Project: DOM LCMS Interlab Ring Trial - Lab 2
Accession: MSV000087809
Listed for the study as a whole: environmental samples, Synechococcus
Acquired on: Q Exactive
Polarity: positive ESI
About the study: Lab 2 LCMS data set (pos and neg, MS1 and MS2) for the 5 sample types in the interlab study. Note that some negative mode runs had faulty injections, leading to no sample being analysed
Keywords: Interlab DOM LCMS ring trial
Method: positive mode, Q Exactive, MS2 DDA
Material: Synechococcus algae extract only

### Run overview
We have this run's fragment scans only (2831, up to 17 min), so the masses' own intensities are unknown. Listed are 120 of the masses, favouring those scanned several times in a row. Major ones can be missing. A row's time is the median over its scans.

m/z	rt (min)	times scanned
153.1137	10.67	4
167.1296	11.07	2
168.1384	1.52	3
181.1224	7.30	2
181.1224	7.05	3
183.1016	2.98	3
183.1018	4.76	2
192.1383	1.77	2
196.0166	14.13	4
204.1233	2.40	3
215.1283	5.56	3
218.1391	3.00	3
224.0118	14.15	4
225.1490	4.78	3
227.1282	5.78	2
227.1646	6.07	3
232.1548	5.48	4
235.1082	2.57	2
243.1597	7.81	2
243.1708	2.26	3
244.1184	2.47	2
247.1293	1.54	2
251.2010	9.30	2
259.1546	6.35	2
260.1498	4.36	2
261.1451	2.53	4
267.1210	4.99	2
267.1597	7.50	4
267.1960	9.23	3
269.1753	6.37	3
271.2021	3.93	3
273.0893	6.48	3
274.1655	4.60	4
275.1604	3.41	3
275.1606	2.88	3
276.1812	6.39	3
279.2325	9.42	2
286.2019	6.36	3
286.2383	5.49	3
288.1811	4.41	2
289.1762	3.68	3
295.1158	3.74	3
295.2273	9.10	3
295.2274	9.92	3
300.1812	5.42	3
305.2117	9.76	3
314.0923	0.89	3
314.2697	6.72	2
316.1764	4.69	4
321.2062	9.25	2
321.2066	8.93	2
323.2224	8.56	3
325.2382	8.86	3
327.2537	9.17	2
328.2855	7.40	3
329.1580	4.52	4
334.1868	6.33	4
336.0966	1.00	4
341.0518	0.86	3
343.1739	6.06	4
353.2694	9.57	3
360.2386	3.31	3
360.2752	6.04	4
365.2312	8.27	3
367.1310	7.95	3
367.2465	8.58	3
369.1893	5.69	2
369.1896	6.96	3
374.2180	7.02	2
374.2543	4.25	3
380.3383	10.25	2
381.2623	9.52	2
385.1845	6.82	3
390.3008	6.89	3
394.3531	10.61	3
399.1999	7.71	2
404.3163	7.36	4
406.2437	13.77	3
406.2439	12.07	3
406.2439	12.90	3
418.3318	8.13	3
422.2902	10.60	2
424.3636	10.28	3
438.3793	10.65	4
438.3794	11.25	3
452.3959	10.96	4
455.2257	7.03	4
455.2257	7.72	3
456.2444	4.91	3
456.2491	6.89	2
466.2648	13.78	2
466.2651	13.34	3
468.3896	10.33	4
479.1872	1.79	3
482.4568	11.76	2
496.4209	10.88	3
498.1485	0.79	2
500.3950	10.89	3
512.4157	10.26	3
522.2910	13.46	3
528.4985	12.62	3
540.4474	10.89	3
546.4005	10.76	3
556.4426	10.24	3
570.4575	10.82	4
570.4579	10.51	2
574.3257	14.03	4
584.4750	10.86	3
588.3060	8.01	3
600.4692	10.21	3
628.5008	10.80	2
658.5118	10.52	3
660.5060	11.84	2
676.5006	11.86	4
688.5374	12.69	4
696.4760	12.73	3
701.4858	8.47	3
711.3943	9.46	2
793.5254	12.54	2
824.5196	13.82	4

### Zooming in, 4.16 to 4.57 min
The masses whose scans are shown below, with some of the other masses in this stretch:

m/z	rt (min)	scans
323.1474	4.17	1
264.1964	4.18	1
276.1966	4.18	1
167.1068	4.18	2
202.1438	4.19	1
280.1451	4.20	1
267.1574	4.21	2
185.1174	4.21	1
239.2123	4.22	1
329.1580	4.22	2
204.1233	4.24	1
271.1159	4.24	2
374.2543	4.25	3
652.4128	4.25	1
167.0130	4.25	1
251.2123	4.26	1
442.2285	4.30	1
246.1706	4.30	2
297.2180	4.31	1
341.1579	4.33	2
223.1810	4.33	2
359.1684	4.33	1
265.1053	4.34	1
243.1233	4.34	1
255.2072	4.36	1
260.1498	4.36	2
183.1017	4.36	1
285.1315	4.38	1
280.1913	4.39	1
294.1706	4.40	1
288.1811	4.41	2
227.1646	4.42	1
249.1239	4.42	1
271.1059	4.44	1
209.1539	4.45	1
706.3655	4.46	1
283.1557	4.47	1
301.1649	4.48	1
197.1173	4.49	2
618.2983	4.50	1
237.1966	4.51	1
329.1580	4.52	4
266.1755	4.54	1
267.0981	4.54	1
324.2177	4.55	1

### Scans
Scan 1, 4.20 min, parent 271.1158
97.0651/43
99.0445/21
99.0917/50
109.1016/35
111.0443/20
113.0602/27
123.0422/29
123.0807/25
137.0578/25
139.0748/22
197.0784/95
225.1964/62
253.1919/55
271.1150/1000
Low-mass fragments fit 113.0602 C6H9O2+, 109.1016 C8H13+, 99.0917 C5H11N2+, 99.0445 C5H7O2+, 97.0651 C6H9O+. Formula: undetermined. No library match.

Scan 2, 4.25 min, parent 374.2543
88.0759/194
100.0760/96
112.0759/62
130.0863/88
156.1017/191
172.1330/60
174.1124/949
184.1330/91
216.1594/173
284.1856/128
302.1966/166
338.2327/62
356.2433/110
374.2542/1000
Peaks explained: 174.1124 C8H16NO3+, 156.1017 C8H14NO2+, 88.0759 C4H10NO+. Ion C19H36NO6+, likely [M+H]+ of C19H35NO6; structure open.

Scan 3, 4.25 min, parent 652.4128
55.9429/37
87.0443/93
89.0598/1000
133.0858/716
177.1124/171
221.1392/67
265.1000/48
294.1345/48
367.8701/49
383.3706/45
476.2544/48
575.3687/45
[M+NH4]+ of C28H58O15, probably HO-PEG14-OH, OCCOCCOCCOCCOCCOCCOCCOCCOCCOCCOCCOCCOCCOCCO. Class: Organooxygen compounds.
Ranked candidates for C28H58O15 [M+NH4]+:
- HO-PEG14-OH, OCCOCCOCCOCCOCCOCCOCCOCCOCCOCCOCCOCCOCCOCCO (84%)
- something else (16%)

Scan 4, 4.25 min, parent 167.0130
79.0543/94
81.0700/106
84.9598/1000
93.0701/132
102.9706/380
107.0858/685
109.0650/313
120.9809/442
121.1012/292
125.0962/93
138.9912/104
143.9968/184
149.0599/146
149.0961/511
Likely inorganic or metal-containing ion. This scan alone may not settle the call.

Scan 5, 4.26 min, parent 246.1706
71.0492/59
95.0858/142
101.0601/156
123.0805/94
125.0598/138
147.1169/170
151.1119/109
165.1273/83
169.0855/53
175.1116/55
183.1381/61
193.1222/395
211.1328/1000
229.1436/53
Ion C12H24NO4+, likely [M+NH4]+ of C12H20O4; structure open.

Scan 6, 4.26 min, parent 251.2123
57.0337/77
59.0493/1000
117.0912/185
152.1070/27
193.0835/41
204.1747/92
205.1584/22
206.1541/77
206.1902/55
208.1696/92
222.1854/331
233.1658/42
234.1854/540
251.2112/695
Composition C15H27N2O+; not identified further.

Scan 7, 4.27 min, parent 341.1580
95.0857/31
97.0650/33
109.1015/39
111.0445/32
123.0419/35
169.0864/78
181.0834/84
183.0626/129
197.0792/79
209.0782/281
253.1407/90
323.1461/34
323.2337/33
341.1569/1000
Precursor loses H2O to 323.1461. Fragments: 253.1407 C12H22NaO4+, 209.0782 C9H14NaO4+, 183.0626 C7H12NaO4+. Best ion formula, uncertain: C15H26NaO7+.

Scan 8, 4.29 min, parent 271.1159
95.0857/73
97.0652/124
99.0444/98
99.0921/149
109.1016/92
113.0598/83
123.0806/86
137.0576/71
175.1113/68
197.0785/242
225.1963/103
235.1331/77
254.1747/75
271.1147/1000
Low-mass fragments fit 113.0598 C6H9O2+, 109.1016 C8H13+, 99.0921 C5H11N2+, 99.0444 C5H7O2+, 97.0652 C6H9O+. Formula: undetermined. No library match.

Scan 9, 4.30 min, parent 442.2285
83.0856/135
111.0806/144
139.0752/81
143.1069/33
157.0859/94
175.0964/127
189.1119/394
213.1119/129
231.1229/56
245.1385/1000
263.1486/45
Ion C18H36NO11+, likely [M+NH4]+ of C18H32O11; structure open.

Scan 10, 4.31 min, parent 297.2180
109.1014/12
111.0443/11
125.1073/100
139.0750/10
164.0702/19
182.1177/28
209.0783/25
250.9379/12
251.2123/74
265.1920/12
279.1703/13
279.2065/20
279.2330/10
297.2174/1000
Ion C16H29N2O3+, likely [M+H]+ of C16H28N2O3; structure open.

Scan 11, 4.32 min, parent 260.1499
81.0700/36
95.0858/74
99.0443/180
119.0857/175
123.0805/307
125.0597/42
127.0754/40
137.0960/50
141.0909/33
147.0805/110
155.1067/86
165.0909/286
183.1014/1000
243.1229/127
Peaks explained: 183.1014 C10H15O3+, 165.0909 C10H13O2+, 99.0443 C5H7O2+. Composition C12H22NO5+; not identified further.

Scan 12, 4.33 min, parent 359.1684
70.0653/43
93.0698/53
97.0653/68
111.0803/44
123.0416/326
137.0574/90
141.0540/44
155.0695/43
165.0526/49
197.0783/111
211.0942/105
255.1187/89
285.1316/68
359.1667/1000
Low-mass fragments fit 111.0803 C7H11O+, 97.0653 C6H9O+, 93.0698 C7H9+, 70.0653 C4H8N+. Formula: undetermined. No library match.

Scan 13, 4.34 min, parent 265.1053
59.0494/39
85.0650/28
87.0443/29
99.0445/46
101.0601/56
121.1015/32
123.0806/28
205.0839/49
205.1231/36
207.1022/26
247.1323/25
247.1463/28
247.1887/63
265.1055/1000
Precursor loses C2H4O2 to 205.0839. Fragment formulas: 205.0839 C10H14NaO3+, 101.0601 C5H9O2+. Best ion formula, uncertain: C12H18NaO5+.

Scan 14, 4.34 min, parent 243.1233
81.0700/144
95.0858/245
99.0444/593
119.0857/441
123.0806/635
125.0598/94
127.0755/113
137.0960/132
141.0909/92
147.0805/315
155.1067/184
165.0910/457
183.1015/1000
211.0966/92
Ion C12H19O5+, likely [M+H]+ of C12H18O5; structure open.

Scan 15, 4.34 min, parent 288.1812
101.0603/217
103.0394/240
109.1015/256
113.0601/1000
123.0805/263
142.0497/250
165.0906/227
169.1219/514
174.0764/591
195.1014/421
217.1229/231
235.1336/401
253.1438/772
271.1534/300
Composition C14H26NO5+; not identified further.

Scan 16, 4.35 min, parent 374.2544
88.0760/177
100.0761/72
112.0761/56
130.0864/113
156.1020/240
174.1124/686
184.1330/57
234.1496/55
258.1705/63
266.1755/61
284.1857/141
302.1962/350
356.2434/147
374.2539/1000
Assigned product ions: 302.1962 C15H28NO5+, 174.1124 C8H16NO3+, 156.1020 C8H14NO2+. Ion C19H36NO6+, likely [M+H]+ of C19H35NO6; structure open.

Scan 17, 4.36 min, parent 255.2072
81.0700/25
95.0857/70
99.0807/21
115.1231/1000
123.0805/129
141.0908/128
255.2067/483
Composition C14H27N2O2+; not identified further.

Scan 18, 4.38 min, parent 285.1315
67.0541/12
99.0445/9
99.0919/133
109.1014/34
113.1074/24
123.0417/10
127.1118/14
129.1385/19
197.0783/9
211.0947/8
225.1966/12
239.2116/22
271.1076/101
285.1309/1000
Best ion formula, uncertain: C12H22NaO6+. This scan alone may not settle the call.

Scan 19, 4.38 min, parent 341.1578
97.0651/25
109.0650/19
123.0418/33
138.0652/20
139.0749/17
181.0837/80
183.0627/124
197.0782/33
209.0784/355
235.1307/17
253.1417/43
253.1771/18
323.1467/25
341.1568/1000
Ion C15H26NaO7+, likely [M+Na]+ of C15H26O7; structure open.

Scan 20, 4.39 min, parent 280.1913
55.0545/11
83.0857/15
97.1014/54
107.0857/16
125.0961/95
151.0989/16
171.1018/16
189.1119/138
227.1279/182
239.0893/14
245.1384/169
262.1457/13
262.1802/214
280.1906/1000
Precursor loses H2O to 262.1802. Assigned ions: 262.1802 C16H24NO2+, 171.1018 C9H15O3+, 97.1014 C7H13+. Best ion formula, uncertain: C16H26NO3+.

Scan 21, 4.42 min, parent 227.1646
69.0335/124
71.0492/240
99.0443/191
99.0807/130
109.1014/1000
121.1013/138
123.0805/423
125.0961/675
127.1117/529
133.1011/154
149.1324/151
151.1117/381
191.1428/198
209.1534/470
Assigned ions: 209.1534 C13H21O2+, 191.1428 C13H19O+, 151.1117 C10H15O+, 127.1117 C8H15O+, 109.1014 C8H13+, 71.0492 C4H7O+. Ion C13H23O3+, likely [M+H]+ of C13H22O3; structure open.
Ranked candidates for C13H22O3 [M+H]+:
- 6,6-dimethyl-2,5,10-undecanetrione, CC(=O)CCCC(C)(C)C(=O)CCC(C)=O (19%)
- something else (81%)

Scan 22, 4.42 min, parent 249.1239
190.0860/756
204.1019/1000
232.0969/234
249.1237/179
Ion C13H17N2O3+, likely [M+H]+ of C13H16N2O3; structure open.
Ranked candidates for C13H16N2O3 [M+H]+:
- 2-(5-methoxy-1,3-dimethyl-2-oxoindol-3-yl)acetamide, COc1ccc2c(c1)C(C)(CC(N)=O)C(=O)N2C (30%)
- something else (70%)

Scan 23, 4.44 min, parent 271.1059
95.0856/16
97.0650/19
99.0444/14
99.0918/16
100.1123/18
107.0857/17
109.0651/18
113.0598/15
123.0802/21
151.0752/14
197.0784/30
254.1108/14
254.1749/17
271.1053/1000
Appears at about the same time as scan 22, and together they fit one molecule, C13H16N2O3, as [M+H]+ there and [M+Na]+ here. So this ion is probably C13H16N2NaO3+.

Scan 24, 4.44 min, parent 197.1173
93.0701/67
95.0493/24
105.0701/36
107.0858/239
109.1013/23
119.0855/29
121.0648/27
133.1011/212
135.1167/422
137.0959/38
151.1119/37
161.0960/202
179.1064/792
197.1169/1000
[M+H]+, C11H16O3, CC1(C)CC(O)CC2(C)OC(=O)C=C12, Loliolide [level 2]. Compound class: Organoheterocyclic compounds > Benzofurans.

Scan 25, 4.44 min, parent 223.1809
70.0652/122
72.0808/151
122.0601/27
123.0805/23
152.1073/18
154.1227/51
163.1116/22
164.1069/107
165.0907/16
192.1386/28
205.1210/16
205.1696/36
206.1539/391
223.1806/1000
Fragment formulas: 206.1539 C13H20NO+, 164.1069 C10H14NO+, 72.0808 C4H10N+, 70.0652 C4H8N+. Ion C13H23N2O+, likely [M+H]+ of C13H22N2O; structure open.

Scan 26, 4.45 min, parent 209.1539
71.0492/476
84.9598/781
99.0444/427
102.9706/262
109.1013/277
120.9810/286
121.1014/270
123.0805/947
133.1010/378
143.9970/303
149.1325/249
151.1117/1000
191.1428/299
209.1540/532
Elutes with scan 21, and together they fit one molecule, C13H22O3, as [M+H]+ there and [M+H-H2O]+ here. That would make the ion C13H21O2+.
Ranked candidates for C13H20O2 [M+H]+:
- CC(=O)C=CC12OC1(C)CCCC2(C)C (10%)
- CC(=O)C=CC1C(C)=CC(O)CC1(C)C (6%)
- something else (84%)

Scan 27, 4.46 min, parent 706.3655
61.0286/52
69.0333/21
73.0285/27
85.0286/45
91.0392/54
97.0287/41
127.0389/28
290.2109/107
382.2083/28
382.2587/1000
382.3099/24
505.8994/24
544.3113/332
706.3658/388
Precursor loses C6H10O5 to 544.3113, C12H20O10 to 382.2587. Low-mass fragments fit 91.0392 C3H7O3+, 61.0286 C2H5O2+. Formula candidates: C33H56NO15+ 0.79. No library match.

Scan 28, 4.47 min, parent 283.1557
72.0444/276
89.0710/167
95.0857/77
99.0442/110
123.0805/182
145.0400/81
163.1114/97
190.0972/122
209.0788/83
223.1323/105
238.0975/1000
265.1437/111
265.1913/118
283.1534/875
Precursor loses C2H7N to 238.0975. Low-mass fragments fit 95.0857 C7H11+, 89.0710 C3H9N2O+, 72.0444 C3H6NO+. Formula candidates: C16H19N4O+ 0.50. Top candidate: [M+H]+ of C16H18N4O. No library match.

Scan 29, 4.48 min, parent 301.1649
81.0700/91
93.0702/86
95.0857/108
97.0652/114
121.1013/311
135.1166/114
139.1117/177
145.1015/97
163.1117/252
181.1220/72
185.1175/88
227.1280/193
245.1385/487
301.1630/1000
Precursor loses C6H10O5 to 139.1117. Low-mass fragments fit 163.1117 C11H15O+, 139.1117 C9H15O+, 135.1166 C10H15+, 97.0652 C6H9O+, 95.0857 C7H11+. Formula candidates: C15H25O6+ 0.85. Top candidate: [M+H]+ of C15H24O6. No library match.

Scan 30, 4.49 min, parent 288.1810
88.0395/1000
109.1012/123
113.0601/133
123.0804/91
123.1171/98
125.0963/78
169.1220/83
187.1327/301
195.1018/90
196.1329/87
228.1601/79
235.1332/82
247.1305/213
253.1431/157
Fragment formulas: 253.1431 C14H21O4+, 187.1327 C10H19O3+, 113.0601 C6H9O2+, 88.0395 C3H6NO2+. Composition C14H26NO5+; not identified further.

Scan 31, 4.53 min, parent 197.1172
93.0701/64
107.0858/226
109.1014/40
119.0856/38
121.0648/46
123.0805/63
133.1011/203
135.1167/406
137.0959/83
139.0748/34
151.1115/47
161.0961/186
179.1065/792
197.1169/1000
C11H16O3, seen as [M+H]+. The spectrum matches Loliolide, CC1(C)CC(O)CC2(C)OC(=O)C=C12 (MSI level 2). Belongs to Organoheterocyclic compounds > Benzofurans.

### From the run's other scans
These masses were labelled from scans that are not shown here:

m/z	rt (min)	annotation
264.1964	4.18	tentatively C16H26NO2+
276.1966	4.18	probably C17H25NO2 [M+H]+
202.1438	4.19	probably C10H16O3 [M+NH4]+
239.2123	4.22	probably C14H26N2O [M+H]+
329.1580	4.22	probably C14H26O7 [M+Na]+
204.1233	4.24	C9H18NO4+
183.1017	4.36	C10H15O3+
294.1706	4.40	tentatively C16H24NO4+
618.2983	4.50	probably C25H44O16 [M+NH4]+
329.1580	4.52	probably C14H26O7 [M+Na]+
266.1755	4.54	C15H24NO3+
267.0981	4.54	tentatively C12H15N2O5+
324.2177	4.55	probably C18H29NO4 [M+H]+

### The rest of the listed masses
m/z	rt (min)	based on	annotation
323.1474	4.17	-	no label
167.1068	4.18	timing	probably [M+H-H2O]+ of the molecule that gives 202.1438 (C10H16O3)
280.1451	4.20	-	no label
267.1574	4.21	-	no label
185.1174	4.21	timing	probably [M+H]+ of the molecule that gives 202.1438 (C10H16O3)
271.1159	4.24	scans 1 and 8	no label
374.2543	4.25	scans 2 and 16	probably C19H35NO6 [M+H]+
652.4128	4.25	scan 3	likely HO-PEG14-OH, C28H58O15 [M+NH4]+, usually a lab contaminant
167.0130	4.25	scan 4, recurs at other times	probably an inorganic or metal-containing ion (perhaps background, or a peak's tail)
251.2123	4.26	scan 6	C15H27N2O+
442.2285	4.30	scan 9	probably C18H32O11 [M+NH4]+
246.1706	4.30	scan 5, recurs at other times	probably C12H20O4 [M+NH4]+ (perhaps background, or a peak's tail)
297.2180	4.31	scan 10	probably C16H28N2O3 [M+H]+
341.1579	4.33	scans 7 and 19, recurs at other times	probably C15H26O7 [M+Na]+ (perhaps background, or a peak's tail)
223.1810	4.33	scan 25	probably C13H22N2O [M+H]+
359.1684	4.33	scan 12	no label
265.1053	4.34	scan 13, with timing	probably [M+Na]+ of the molecule that gives 243.1233 (C12H18O5)
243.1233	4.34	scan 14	probably C12H18O5 [M+H]+
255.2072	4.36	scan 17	C14H27N2O2+
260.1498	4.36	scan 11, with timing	probably [M+NH4]+ of the molecule that gives 243.1233 (C12H18O5)
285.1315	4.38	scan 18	tentatively C12H22NaO6+
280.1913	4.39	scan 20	tentatively C16H26NO3+
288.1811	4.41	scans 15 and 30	C14H26NO5+
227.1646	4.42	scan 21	probably C13H22O3 [M+H]+
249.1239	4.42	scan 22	probably C13H16N2O3 [M+H]+
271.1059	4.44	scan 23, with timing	probably [M+Na]+ of the molecule that gives 249.1239 (C13H16N2O3)
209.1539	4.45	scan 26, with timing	probably [M+H-H2O]+ of the molecule that gives 227.1646 (C13H22O3)
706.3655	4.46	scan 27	no label
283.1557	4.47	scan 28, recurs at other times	no label (perhaps background, or a peak's tail)
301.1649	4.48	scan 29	no label
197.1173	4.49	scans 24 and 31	putatively Loliolide, C11H16O3 [M+H]+
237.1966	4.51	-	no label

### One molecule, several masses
- At 4.19 min, 3 masses probably come from one molecule, C10H16O3: 202.1438 [M+NH4]+, 185.1174 [M+H]+ and 167.1068 [M+H-H2O]+.
- At 4.34 min, 3 masses probably come from one molecule, C12H18O5: 243.1233 [M+H]+, 265.1053 [M+Na]+ and 260.1498 [M+NH4]+.
- At 4.42 min, 2 masses probably come from one molecule, C13H22O3: 227.1646 [M+H]+ and 209.1539 [M+H-H2O]+.
- At 4.42 min, 2 masses probably come from one molecule, C13H16N2O3: 249.1239 [M+H]+ and 271.1059 [M+Na]+.